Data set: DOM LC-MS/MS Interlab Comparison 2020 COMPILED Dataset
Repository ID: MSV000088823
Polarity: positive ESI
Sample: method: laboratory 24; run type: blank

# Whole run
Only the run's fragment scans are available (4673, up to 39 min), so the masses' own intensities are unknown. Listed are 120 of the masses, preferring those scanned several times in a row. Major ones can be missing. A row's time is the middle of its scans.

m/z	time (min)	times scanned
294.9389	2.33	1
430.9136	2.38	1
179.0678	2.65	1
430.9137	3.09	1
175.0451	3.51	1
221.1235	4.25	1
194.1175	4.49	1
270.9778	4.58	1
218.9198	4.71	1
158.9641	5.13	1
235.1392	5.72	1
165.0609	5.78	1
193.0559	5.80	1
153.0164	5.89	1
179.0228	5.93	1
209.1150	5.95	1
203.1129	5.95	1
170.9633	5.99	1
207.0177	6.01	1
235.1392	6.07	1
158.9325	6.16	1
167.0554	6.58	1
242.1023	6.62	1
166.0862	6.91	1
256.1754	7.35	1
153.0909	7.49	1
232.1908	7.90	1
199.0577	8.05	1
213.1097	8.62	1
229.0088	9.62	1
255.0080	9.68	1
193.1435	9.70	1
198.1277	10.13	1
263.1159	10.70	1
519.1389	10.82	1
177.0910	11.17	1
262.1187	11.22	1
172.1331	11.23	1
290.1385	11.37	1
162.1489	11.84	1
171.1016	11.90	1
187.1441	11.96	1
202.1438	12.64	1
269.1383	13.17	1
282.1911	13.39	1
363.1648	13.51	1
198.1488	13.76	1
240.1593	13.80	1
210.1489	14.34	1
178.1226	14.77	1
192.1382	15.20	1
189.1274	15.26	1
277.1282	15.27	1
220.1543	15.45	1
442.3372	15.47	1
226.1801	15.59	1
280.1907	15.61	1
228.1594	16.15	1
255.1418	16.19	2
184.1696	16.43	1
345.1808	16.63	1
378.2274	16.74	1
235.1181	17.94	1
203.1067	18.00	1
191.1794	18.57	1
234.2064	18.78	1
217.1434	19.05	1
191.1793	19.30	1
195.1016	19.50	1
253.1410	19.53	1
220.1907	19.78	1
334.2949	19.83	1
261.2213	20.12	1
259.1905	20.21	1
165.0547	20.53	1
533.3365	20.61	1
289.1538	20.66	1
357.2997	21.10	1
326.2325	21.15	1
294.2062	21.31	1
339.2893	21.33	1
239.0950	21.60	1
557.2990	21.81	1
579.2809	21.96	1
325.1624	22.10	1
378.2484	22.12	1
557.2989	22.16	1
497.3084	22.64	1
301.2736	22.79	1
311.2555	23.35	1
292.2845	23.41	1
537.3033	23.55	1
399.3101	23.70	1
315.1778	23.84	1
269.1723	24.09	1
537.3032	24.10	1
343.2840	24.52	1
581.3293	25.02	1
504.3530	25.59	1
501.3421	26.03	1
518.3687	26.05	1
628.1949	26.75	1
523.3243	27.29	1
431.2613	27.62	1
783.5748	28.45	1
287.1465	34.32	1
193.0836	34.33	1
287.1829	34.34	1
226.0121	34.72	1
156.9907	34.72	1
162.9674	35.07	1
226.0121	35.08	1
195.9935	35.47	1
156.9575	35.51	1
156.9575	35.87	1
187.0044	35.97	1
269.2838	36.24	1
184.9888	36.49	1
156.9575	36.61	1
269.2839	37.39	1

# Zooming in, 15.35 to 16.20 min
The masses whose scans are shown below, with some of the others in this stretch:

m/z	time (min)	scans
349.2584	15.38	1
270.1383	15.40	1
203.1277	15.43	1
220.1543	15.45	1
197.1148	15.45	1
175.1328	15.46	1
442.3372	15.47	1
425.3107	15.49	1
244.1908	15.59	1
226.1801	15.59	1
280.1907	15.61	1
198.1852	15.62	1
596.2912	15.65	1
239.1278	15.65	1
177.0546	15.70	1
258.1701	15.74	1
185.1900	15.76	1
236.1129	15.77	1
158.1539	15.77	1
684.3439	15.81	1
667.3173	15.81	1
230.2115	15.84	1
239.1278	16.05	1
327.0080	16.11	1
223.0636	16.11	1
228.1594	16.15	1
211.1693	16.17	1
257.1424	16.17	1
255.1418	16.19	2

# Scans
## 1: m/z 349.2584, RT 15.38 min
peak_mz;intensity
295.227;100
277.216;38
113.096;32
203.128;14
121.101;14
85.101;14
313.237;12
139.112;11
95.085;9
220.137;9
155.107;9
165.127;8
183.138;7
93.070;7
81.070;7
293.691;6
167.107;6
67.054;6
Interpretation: Ion C18H37O6+, likely [M+H]+ of C18H36O6; structure open. (p = 0.93).
Fragment ions: 67.054 C5H7+; 81.070 C6H9+; 85.101 C6H13+; 93.070 C7H9+; 95.085 C7H11+; 113.096 C7H13O+; 121.101 C9H13+; 139.112 C9H15O+; 155.107 C9H15O2+; 165.127 C11H17O+; 167.107 C10H15O2+; 183.138 C11H19O2+; 203.128 C10H19O4+ (loss of C8H18O2); 277.216 C18H29O2+; 295.227 C18H31O3+ (loss of 3 H2O); 313.237 C18H33O4+ (loss of 2 H2O)
Possible structures for C18H36O6 [M+H]+ (probability): 0.34 9,10,12,13-Tetrahydroxyoctadecanoic acid, CCCCCC(O)C(O)CC(O)C(O)CCCCCCCC(=O)O; 0.06 Tetrasclerol E, CCCC(O)C(O)CCC(O)C(O)CCCCCCCCC(=O)O; 0.60 not listed

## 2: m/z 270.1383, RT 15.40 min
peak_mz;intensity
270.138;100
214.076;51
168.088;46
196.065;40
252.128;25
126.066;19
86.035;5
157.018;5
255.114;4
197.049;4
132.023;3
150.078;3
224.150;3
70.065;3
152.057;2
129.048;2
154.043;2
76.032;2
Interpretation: Ion C11H20N5OS+, likely [M+H]+ of C11H19N5OS; structure open. (p = 0.99). Likely class: Triazines.
Fragment ions: 70.065 C4H8N+; 126.066 C5H8N3O+ (loss of C6H12N2S); 129.048 C5H9N2S+ (loss of C6H11N3O); 132.023 C3H6N3OS+ (loss of C8H14N2); 150.078 C6H8N5+ (loss of C5H12OS); 152.057 C5H6N5O+ (loss of C6H14S); 157.018 C4H5N4OS+ (loss of C7H15N); 168.088 C6H10N5O+ (loss of C5H10S); 196.065 C7H10N5S+ (loss of C4H10O); 197.049 C7H9N4OS+ (loss of C4H11N); 214.076 C7H12N5OS+ (loss of C4H8); 224.150 C10H18N5O+ (loss of CH2S); 252.128 C11H18N5S+ (loss of H2O); 270.138 precursor
Possible structures for C11H19N5OS [M+H]+ (probability): 0.49 CS(=O)c1nc(NC2CC2)nc(NC(C)(C)C)n1; 0.51 not listed

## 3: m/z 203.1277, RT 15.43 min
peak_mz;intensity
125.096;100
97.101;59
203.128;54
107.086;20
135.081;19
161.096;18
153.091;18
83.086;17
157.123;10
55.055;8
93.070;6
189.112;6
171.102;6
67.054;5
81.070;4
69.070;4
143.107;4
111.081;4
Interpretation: Ion formula C10H19O4+; adduct and structure open. (p = 1.00).
Fragment ions: 55.055 C4H7+ (loss of C6H12O4); 67.054 C5H7+ (loss of C5H12O4); 81.070 C6H9+ (loss of C4H10O4); 83.086 C6H11+ (loss of C4H8O4); 93.070 C7H9+; 97.101 C7H13+ (loss of C3H6O4); 107.086 C8H11+; 125.096 C8H13O+ (loss of C2H6O3); 135.081 C9H11O+; 153.091 C9H13O2+; 157.123 C9H17O2+ (loss of CH2O2); 171.102 C9H15O3+ (loss of CH4O); 189.112 C9H17O4+ (loss of CH2); 203.128 precursor

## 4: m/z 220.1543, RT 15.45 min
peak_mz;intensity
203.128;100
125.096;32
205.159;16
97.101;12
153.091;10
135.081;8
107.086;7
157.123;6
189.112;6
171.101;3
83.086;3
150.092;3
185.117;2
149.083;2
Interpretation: Ion C10H22NO4+, likely [M+NH4]+ of C10H18O4; structure open. (p = 0.98).
Fragment ions: 97.101 C7H13+ (loss of C3H9NO4); 107.086 C8H11+; 125.096 C8H13O+; 135.081 C9H11O+; 153.091 C9H13O2+; 157.123 C9H17O2+ (loss of CH5NO2); 189.112 C9H17O4+ (loss of CH5N); 203.128 C10H19O4+ (loss of NH3)
Possible structures for C10H18O4 [M+NH4]+ (probability): 0.23 COC(=O)CCCCCCCC(=O)O; 0.21 Sebacic acid, O=C(O)CCCCCCCCC(=O)O; 0.56 not listed

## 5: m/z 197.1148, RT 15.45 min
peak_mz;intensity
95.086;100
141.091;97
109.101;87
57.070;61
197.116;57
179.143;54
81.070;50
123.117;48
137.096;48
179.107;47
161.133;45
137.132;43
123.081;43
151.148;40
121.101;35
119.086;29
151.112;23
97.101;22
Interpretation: Ion C9H18NaO3+, likely [M+Na]+ of C9H18O3; structure open. This ion alone may not settle the call. (p = 0.91).
Fragment ions: 57.070 C4H9+ (loss of C5H9NaO3); 81.070 C6H9+; 95.086 C7H11+; 97.101 C7H13+ (loss of C2H5NaO3); 109.101 C8H13+; 119.086 C9H11+; 121.101 C9H13+; 123.081 C8H11O+; 123.117 C9H15+; 137.096 C9H13O+; 141.091 C8H13O2+; 197.116 precursor

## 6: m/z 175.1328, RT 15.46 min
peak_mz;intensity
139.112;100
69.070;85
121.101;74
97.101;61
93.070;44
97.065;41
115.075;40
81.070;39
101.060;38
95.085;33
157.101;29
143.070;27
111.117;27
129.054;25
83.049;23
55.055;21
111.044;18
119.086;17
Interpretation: Elutes with scan 5, and the two masses fit one molecule, C9H18O3, as [M+Na]+ there and [M+H]+ here. The ion is then C9H19O3+.
Fragment ions: 55.055 C4H7+ (loss of C5H12O3); 69.070 C5H9+ (loss of C4H10O3); 81.070 C6H9+; 83.049 C5H7O+; 93.070 C7H9+; 95.085 C7H11+; 97.065 C6H9O+; 97.101 C7H13+ (loss of C2H6O3); 101.060 C5H9O2+ (loss of C4H10O); 111.117 C8H15+ (loss of CH2O2 + H2O); 115.075 C6H11O2+ (loss of C3H8O); 121.101 C9H13+ (loss of 3 H2O); 139.112 C9H15O+ (loss of 2 H2O)

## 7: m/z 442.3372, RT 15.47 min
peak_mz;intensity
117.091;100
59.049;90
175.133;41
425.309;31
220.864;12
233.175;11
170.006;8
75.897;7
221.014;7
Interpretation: Likely PPG (7), CC(O)COC(C)COC(C)COC(C)COC(C)COC(C)COC(C)CO (C21H44O8, [M+NH4]+). (p = 0.84). Likely class: Organooxygen compounds.
Fragment ions: 59.049 C3H7O+; 117.091 C6H13O2+; 175.133 C9H19O3+; 233.175 C12H25O4+
Possible structures for C21H44O8 [M+NH4]+ (probability): 0.84 PPG (7), CC(O)COC(C)COC(C)COC(C)COC(C)COC(C)COC(C)CO; 0.03 CC(O)COCC(C)OCC(C)OCC(C)OCC(C)OCC(C)OCC(C)O; 0.13 not listed

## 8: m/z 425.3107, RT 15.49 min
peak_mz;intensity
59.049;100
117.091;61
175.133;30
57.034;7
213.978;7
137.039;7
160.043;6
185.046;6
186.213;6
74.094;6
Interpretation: Appears at about the same time as scan 7, and together they fit one molecule, C21H44O8, as [M+NH4]+ there and [M+H]+ here. Best structure, with high confidence: PPG (7), CC(O)COC(C)COC(C)COC(C)COC(C)COC(C)COC(C)CO (C21H44O8, [M+H]+). (p = 0.94).
Fragment ions: 57.034 C3H5O+; 59.049 C3H7O+; 117.091 C6H13O2+; 175.133 C9H19O3+
Possible structures for C21H44O8 [M+H]+ (probability): 0.94 PPG (7), CC(O)COC(C)COC(C)COC(C)COC(C)COC(C)COC(C)CO; 0.06 not listed

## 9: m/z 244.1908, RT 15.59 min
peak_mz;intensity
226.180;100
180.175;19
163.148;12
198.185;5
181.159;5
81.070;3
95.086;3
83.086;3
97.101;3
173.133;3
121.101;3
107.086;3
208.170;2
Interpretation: Ion C13H26NO3+, likely [M+H]+ of C13H25NO3; structure open. (p = 0.98). Likely class: Fatty Acyls.
Fragment ions: 163.148 C12H19+; 180.175 C12H22N+ (loss of CH2O2 + H2O); 181.159 C12H21O+ (loss of CH5NO2); 198.185 C12H24NO+ (loss of CH2O2); 226.180 C13H24NO2+ (loss of H2O)
Possible structures for C13H25NO3 [M+H]+ (probability): 0.21 13-amino-13-oxotridecanoic acid, NC(=O)CCCCCCCCCCCC(=O)O (in silico); 0.79 not listed

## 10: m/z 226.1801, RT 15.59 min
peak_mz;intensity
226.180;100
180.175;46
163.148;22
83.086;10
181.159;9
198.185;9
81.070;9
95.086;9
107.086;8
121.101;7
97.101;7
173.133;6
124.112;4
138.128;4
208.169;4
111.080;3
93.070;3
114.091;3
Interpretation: Comes out with scan 9, and together they fit one molecule, C13H25NO3, as [M+H]+ there and [M+H-H2O]+ here. That would make the ion C13H24NO2+.
Fragment ions: 81.070 C6H9+ (loss of C7H15NO2); 83.086 C6H11+ (loss of C7H13NO2); 93.070 C7H9+ (loss of C6H15NO2); 95.086 C7H11+ (loss of C6H13NO2); 97.101 C7H13+ (loss of C6H11NO2); 107.086 C8H11+ (loss of C5H13NO2); 111.080 C7H11O+ (loss of C6H13NO); 114.091 C6H12NO+ (loss of C7H12O); 121.101 C9H13+ (loss of C4H11NO2); 124.112 C8H14N+ (loss of C5H10O2); 138.128 C9H16N+ (loss of C4H8O2); 163.148 C12H19+ (loss of CH5NO2); 173.133 C13H17+ (loss of 2 H2O + NH3); 180.175 C12H22N+ (loss of CH2O2); 181.159 C12H21O+ (loss of CH3NO); 208.169 C13H22NO+ (loss of H2O); 226.180 precursor

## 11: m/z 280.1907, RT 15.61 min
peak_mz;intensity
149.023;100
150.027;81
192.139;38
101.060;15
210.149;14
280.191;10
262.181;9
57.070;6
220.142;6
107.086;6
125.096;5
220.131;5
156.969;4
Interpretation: Ion C16H26NO3+, likely [M+H]+ of C16H25NO3; structure open. (p = 0.80).
Fragment ions: 57.070 C4H9+; 101.060 C5H9O2+ (loss of C11H17NO); 107.086 C8H11+ (loss of C8H15NO3); 125.096 C8H13O+ (loss of C8H13NO2); 149.023 C8H5O3+; 192.139 C12H18NO+ (loss of C4H8O2); 210.149 C12H20NO2+ (loss of C4H6O); 262.181 C16H24NO2+ (loss of H2O); 280.191 precursor

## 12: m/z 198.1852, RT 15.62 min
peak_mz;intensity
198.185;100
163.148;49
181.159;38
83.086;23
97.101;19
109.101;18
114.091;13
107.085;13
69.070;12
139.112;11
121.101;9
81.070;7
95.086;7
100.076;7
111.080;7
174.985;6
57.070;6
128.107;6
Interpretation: Ion formula C12H24NO+; adduct and structure open. Possibly formed in the source. (p = 1.00).
Fragment ions: 57.070 C4H9+ (loss of C8H15NO); 69.070 C5H9+ (loss of C7H15NO); 81.070 C6H9+ (loss of C6H15NO); 83.086 C6H11+ (loss of C6H13NO); 95.086 C7H11+ (loss of C5H13NO); 97.101 C7H13+ (loss of C5H11NO); 100.076 C5H10NO+ (loss of C7H14); 107.085 C8H11+; 109.101 C8H13+ (loss of C4H11NO); 111.080 C7H11O+ (loss of C5H13N); 114.091 C6H12NO+ (loss of C6H12); 121.101 C9H13+; 128.107 C7H14NO+ (loss of C5H10); 139.112 C9H15O+ (loss of C3H9N); 163.148 C12H19+ (loss of H2O + NH3); 181.159 C12H21O+ (loss of NH3); 198.185 precursor

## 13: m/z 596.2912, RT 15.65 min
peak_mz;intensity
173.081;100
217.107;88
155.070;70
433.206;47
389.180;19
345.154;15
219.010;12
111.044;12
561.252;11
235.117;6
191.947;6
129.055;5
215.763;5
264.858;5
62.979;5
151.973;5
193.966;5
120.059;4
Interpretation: Ion C26H46NO14+, likely [M+NH4]+ of C26H42O14; structure open. (p = 0.89). Likely class: Carboxylic acids and derivatives.
Fragment ions: 111.044 C6H7O2+; 129.055 C6H9O3+; 155.070 C8H11O3+; 173.081 C8H13O4+; 217.107 C10H17O5+; 235.117 C10H19O6+; 345.154 C16H25O8+; 389.180 C18H29O9+; 433.206 C20H33O10+ (loss of C6H13NO4)
Possible structures for C26H42O14 [M+NH4]+ (probability): 0.19 O=C(O)CCCCC(=O)OCCOCCOC(=O)CCCCC(=O)OCCOCCOC(=O)CCCCC(=O)O (in silico); 0.81 not listed

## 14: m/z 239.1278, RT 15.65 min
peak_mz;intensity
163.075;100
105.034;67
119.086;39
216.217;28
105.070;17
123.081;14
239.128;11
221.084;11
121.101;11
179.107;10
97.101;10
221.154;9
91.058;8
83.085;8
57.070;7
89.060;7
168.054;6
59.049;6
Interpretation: Ion C13H19O4+, likely [M+H]+ of C13H18O4; structure open. (p = 0.97).
Fragment ions: 57.070 C4H9+ (loss of C9H10O4); 59.049 C3H7O+ (loss of C10H12O3); 83.085 C6H11+ (loss of C7H8O4); 89.060 C4H9O2+ (loss of C9H10O2); 97.101 C7H13+ (loss of C6H6O4); 105.034 C7H5O+ (loss of C6H14O3); 105.070 C8H9+ (loss of C5H10O4); 119.086 C9H11+ (loss of C4H8O4); 121.101 C9H13+ (loss of C4H6O4); 123.081 C8H11O+ (loss of C5H8O3); 163.075 C10H11O2+ (loss of C3H8O2); 179.107 C11H15O2+ (loss of C2H4O2); 239.128 precursor
Possible structures for C13H18O4 [M+H]+ (probability): 0.16 1-(2-hydroxypropoxy)propan-2-yl benzoate, CC(O)COCC(C)OC(=O)c1ccccc1; 0.03 2-(2-hydroxypropoxy)propyl benzoate, CC(O)COC(C)COC(=O)c1ccccc1; 0.03 3-(3-hydroxypropoxy)propyl benzoate, O=C(OCCCOCCCO)c1ccccc1; 0.78 not listed

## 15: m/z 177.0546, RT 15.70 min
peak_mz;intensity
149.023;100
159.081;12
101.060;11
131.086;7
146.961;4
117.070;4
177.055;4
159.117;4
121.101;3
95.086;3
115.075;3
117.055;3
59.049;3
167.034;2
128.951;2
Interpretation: [M+H-H2O]+ of C10H10O4; a weak lead is Monoethyl phthalate, CCOC(=O)c1ccccc1C(=O)O or something close to it. (p = 0.61).
Fragment ions: 149.023 C8H5O3+ (loss of C2H4); 177.055 precursor
Possible structures for C10H10O4 [M+H-H2O]+ (probability): 0.27 Monoethyl phthalate, CCOC(=O)c1ccccc1C(=O)O; 0.73 not listed

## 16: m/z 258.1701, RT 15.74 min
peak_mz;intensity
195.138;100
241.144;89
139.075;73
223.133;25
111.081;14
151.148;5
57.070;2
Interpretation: Ion formula C13H24NO4+; adduct and structure open. (p = 1.00).
Fragment ions: 111.081 C7H11O+ (loss of C6H13NO3); 139.075 C8H11O2+ (loss of C5H13NO2); 151.148 C11H19+ (loss of C2H5NO4); 195.138 C12H19O2+ (loss of CH5NO2); 223.133 C13H19O3+ (loss of H2O + NH3); 241.144 C13H21O4+ (loss of NH3)

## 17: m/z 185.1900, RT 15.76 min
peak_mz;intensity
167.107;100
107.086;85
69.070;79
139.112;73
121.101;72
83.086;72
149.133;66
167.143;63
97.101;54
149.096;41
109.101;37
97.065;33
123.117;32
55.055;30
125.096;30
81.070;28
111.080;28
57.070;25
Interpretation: Ion C12H25O+, likely [M+H]+ of C12H24O; structure open. Some main peaks are unassigned, so the spectrum may be mixed.

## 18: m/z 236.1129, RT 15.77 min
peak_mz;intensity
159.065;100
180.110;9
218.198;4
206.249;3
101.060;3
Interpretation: [M+NH4]+ of C9H14O6; a weak lead is triacetin, CC(=O)OCC(COC(C)=O)OC(C)=O or something close to it. (p = 0.64).
Fragment ions: 159.065 C7H11O4+ (loss of C2H7NO2)
Possible structures for C9H14O6 [M+NH4]+ (probability): 0.39 triacetin, CC(=O)OCC(COC(C)=O)OC(C)=O; 0.08 1,1-diacetyloxypropan-2-yl acetate, CC(=O)OC(C)C(OC(C)=O)OC(C)=O; 0.53 not listed

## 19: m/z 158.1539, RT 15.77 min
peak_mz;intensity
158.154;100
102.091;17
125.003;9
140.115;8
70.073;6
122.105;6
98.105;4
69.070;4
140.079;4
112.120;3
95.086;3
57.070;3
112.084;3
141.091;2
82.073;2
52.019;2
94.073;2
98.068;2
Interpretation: Ion C9H20NO+, likely [M+H]+ of C9H19NO; structure open.

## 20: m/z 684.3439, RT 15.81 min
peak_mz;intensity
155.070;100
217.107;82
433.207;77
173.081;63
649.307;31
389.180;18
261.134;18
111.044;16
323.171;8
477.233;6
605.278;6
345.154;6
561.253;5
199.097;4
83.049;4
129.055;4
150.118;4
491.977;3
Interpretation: Ion C30H54NO16+, likely [M+NH4]+ of C30H50O16; structure open. (p = 0.94). Likely class: Carboxylic acids and derivatives.
Fragment ions: 83.049 C5H7O+; 111.044 C6H7O2+; 155.070 C8H11O3+; 173.081 C8H13O4+; 199.097 C10H15O4+; 217.107 C10H17O5+; 261.134 C12H21O6+; 323.171 C14H27O8+; 345.154 C16H25O8+; 389.180 C18H29O9+; 433.207 C20H33O10+; 477.233 C22H37O11+; 649.307 C30H49O15+ (loss of H2O + NH3)

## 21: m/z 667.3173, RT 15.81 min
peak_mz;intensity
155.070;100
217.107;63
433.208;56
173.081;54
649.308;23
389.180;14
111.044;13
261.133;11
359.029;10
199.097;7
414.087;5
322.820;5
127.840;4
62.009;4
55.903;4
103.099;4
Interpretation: Appears at about the same time as scan 20, and the two masses fit one molecule, C30H50O16, as [M+NH4]+ there and [M+H]+ here. The ion is then C30H51O16+.
Fragment ions: 111.044 C6H7O2+; 155.070 C8H11O3+; 173.081 C8H13O4+; 199.097 C10H15O4+; 217.107 C10H17O5+; 261.133 C12H21O6+; 389.180 C18H29O9+; 433.208 C20H33O10+; 649.308 C30H49O15+ (loss of H2O)

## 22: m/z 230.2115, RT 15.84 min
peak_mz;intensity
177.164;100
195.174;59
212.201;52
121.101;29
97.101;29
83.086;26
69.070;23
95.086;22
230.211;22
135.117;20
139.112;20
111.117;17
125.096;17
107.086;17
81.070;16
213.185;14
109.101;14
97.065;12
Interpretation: Ion C13H28NO2+, likely [M+H]+ of C13H27NO2; structure open. (p = 0.81).
Fragment ions: 69.070 C5H9+ (loss of C8H19NO2); 81.070 C6H9+; 83.086 C6H11+ (loss of C7H17NO2); 95.086 C7H11+; 97.065 C6H9O+; 97.101 C7H13+ (loss of C6H15NO2); 107.086 C8H11+; 109.101 C8H13+; 111.117 C8H15+ (loss of C5H13NO2); 121.101 C9H13+; 125.096 C8H13O+; 135.117 C10H15+; 177.164 C13H21+ (loss of 2 H2O + NH3); 195.174 C13H23O+ (loss of H2O + NH3); 212.201 C13H26NO+ (loss of H2O); 213.185 C13H25O2+ (loss of NH3); 230.211 precursor
Possible structures for C13H27NO2 [M+H]+ (probability): 0.07 NC(=O)CCCCCCCCCCCCO (in silico); 0.05 13-amino-tridecanoic acid, NCCCCCCCCCCCCC(=O)O; 0.05 12-aminotridecanoic acid, CC(N)CCCCCCCCCCC(=O)O; 0.83 not listed

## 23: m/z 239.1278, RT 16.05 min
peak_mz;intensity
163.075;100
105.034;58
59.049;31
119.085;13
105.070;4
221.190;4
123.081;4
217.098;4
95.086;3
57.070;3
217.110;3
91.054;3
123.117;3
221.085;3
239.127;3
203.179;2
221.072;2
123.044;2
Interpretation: Ion C13H19O4+, likely [M+H]+ of C13H18O4; structure open. (p = 0.95).
Fragment ions: 59.049 C3H7O+ (loss of C10H12O3); 105.034 C7H5O+ (loss of C6H14O3); 105.070 C8H9+ (loss of C5H10O4); 119.085 C9H11+ (loss of C4H8O4); 163.075 C10H11O2+ (loss of C3H8O2); 239.127 precursor
Possible structures for C13H18O4 [M+H]+ (probability): 0.14 2-[2-(2-methoxyethoxy)ethoxy]-1-phenylethanone, COCCOCCOCC(=O)c1ccccc1; 0.09 1-(2-hydroxypropoxy)propan-2-yl benzoate, CC(O)COCC(C)OC(=O)c1ccccc1; 0.77 not listed

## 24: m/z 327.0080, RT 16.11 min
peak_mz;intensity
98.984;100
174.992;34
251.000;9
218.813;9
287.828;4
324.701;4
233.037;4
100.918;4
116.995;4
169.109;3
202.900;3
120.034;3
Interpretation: Ion formula probably C9H19Cl3O4P+. (p = 0.88) Likely class: Organic phosphoric acids and derivatives.

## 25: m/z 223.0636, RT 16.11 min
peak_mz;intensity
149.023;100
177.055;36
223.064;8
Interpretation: Probably not a sample metabolite as such: calcium adduct ion, CaC10H15O3+. (p = 0.57)

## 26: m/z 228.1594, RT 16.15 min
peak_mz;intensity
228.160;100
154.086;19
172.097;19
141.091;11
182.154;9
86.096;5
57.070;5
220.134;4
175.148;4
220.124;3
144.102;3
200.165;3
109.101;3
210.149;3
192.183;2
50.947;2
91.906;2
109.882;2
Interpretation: Ion formula C12H22NO3+; adduct and structure open. (p = 0.99).
Fragment ions: 57.070 C4H9+ (loss of C8H13NO3); 86.096 C5H12N+ (loss of C7H10O3); 109.101 C8H13+ (loss of C4H9NO3); 141.091 C8H13O2+ (loss of C4H9NO); 144.102 C7H14NO2+ (loss of C5H8O); 154.086 C8H12NO2+ (loss of C4H10O); 172.097 C8H14NO3+ (loss of C4H8); 182.154 C11H20NO+ (loss of CH2O2); 200.165 C11H22NO2+ (loss of CO); 210.149 C12H20NO2+ (loss of H2O); 228.160 precursor

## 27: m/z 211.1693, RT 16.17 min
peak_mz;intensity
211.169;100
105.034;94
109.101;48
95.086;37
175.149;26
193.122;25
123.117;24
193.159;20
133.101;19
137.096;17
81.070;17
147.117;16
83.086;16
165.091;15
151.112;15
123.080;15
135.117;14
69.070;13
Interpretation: Ion C13H23O2+, likely [M+H]+ of C13H22O2; structure open. (p = 0.86).
Fragment ions: 69.070 C5H9+ (loss of C8H14O2); 81.070 C6H9+ (loss of C7H14O2); 83.086 C6H11+ (loss of C7H12O2); 95.086 C7H11+ (loss of C6H12O2); 109.101 C8H13+ (loss of C5H10O2); 123.080 C8H11O+ (loss of C5H12O); 123.117 C9H15+ (loss of C4H8O2); 133.101 C10H13+; 135.117 C10H15+ (loss of C3H8O2); 137.096 C9H13O+ (loss of C4H10O); 147.117 C11H15+; 151.112 C10H15O+ (loss of C3H8O); 175.149 C13H19+ (loss of 2 H2O); 193.159 C13H21O+ (loss of H2O); 211.169 precursor

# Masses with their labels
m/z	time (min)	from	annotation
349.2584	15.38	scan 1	probably C18H36O6 [M+H]+
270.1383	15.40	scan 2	probably C11H19N5OS [M+H]+
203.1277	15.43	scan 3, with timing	probably [M+H]+ of the molecule that gives 220.1543 (C10H18O4)
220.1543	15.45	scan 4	probably C10H18O4 [M+NH4]+
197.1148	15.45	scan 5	probably C9H18O3 [M+Na]+
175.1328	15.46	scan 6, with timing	probably [M+H]+ of the molecule that gives 197.1148 (C9H18O3)
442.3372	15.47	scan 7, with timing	probably [M+NH4]+ of the molecule that gives 425.3107 (PPG (7)), usually a lab contaminant
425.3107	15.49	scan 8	PPG (7), C21H44O8 [M+H]+, usually a lab contaminant
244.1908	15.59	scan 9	probably C13H25NO3 [M+H]+
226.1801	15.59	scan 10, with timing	probably [M+H-H2O]+ of the molecule that gives 244.1908 (C13H25NO3)
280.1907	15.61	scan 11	probably C16H25NO3 [M+H]+
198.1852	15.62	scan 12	C12H24NO+
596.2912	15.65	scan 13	probably C26H42O14 [M+NH4]+
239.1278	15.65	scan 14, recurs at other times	probably C13H18O4 [M+H]+ (perhaps background, or a peak's tail)
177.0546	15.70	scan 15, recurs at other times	tentatively Monoethyl phthalate or an isomer, C10H10O4 [M+H-H2O]+, usually a lab contaminant (perhaps background, or a peak's tail)
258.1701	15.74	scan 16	C13H24NO4+
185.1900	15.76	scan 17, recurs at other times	probably C12H24O [M+H]+ (the spectrum may be mixed) (perhaps background, or a peak's tail)
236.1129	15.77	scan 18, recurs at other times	tentatively triacetin or an isomer, C9H14O6 [M+NH4]+ (perhaps background, or a peak's tail)
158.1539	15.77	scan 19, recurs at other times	probably C9H19NO [M+H]+ (perhaps background, or a peak's tail)
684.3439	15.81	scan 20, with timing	probably [M+NH4]+ of the molecule that gives 667.3173 (C30H50O16)
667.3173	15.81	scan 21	probably C30H50O16 [M+H]+
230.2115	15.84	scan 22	probably C13H27NO2 [M+H]+
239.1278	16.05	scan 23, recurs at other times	probably C13H18O4 [M+H]+ (perhaps background, or a peak's tail)
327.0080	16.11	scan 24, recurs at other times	tentatively C9H19Cl3O4P+ (perhaps background, or a peak's tail)
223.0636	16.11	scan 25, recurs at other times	probably a calcium adduct ion (perhaps background, or a peak's tail)
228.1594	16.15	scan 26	C12H22NO3+
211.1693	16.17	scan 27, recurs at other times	probably C13H22O2 [M+H]+ (perhaps background, or a peak's tail)
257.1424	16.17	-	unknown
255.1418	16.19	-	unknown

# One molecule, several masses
- At 15.45 min, 2 masses probably come from one molecule, C10H18O4: 220.1543 [M+NH4]+ and 203.1277 [M+H]+.
- At 15.45 min, 2 masses probably come from one molecule, C9H18O3: 197.1148 [M+Na]+ and 175.1328 [M+H]+.
- At 15.49 min, 2 masses probably come from one molecule, PPG (7) (C21H44O8), usually a lab contaminant: 425.3107 [M+H]+ and 442.3372 [M+NH4]+.
- At 15.59 min, 2 masses probably come from one molecule, C13H25NO3: 244.1908 [M+H]+ and 226.1801 [M+H-H2O]+.
- At 15.81 min, 2 masses probably come from one molecule, C30H50O16: 667.3173 [M+H]+ and 684.3439 [M+NH4]+.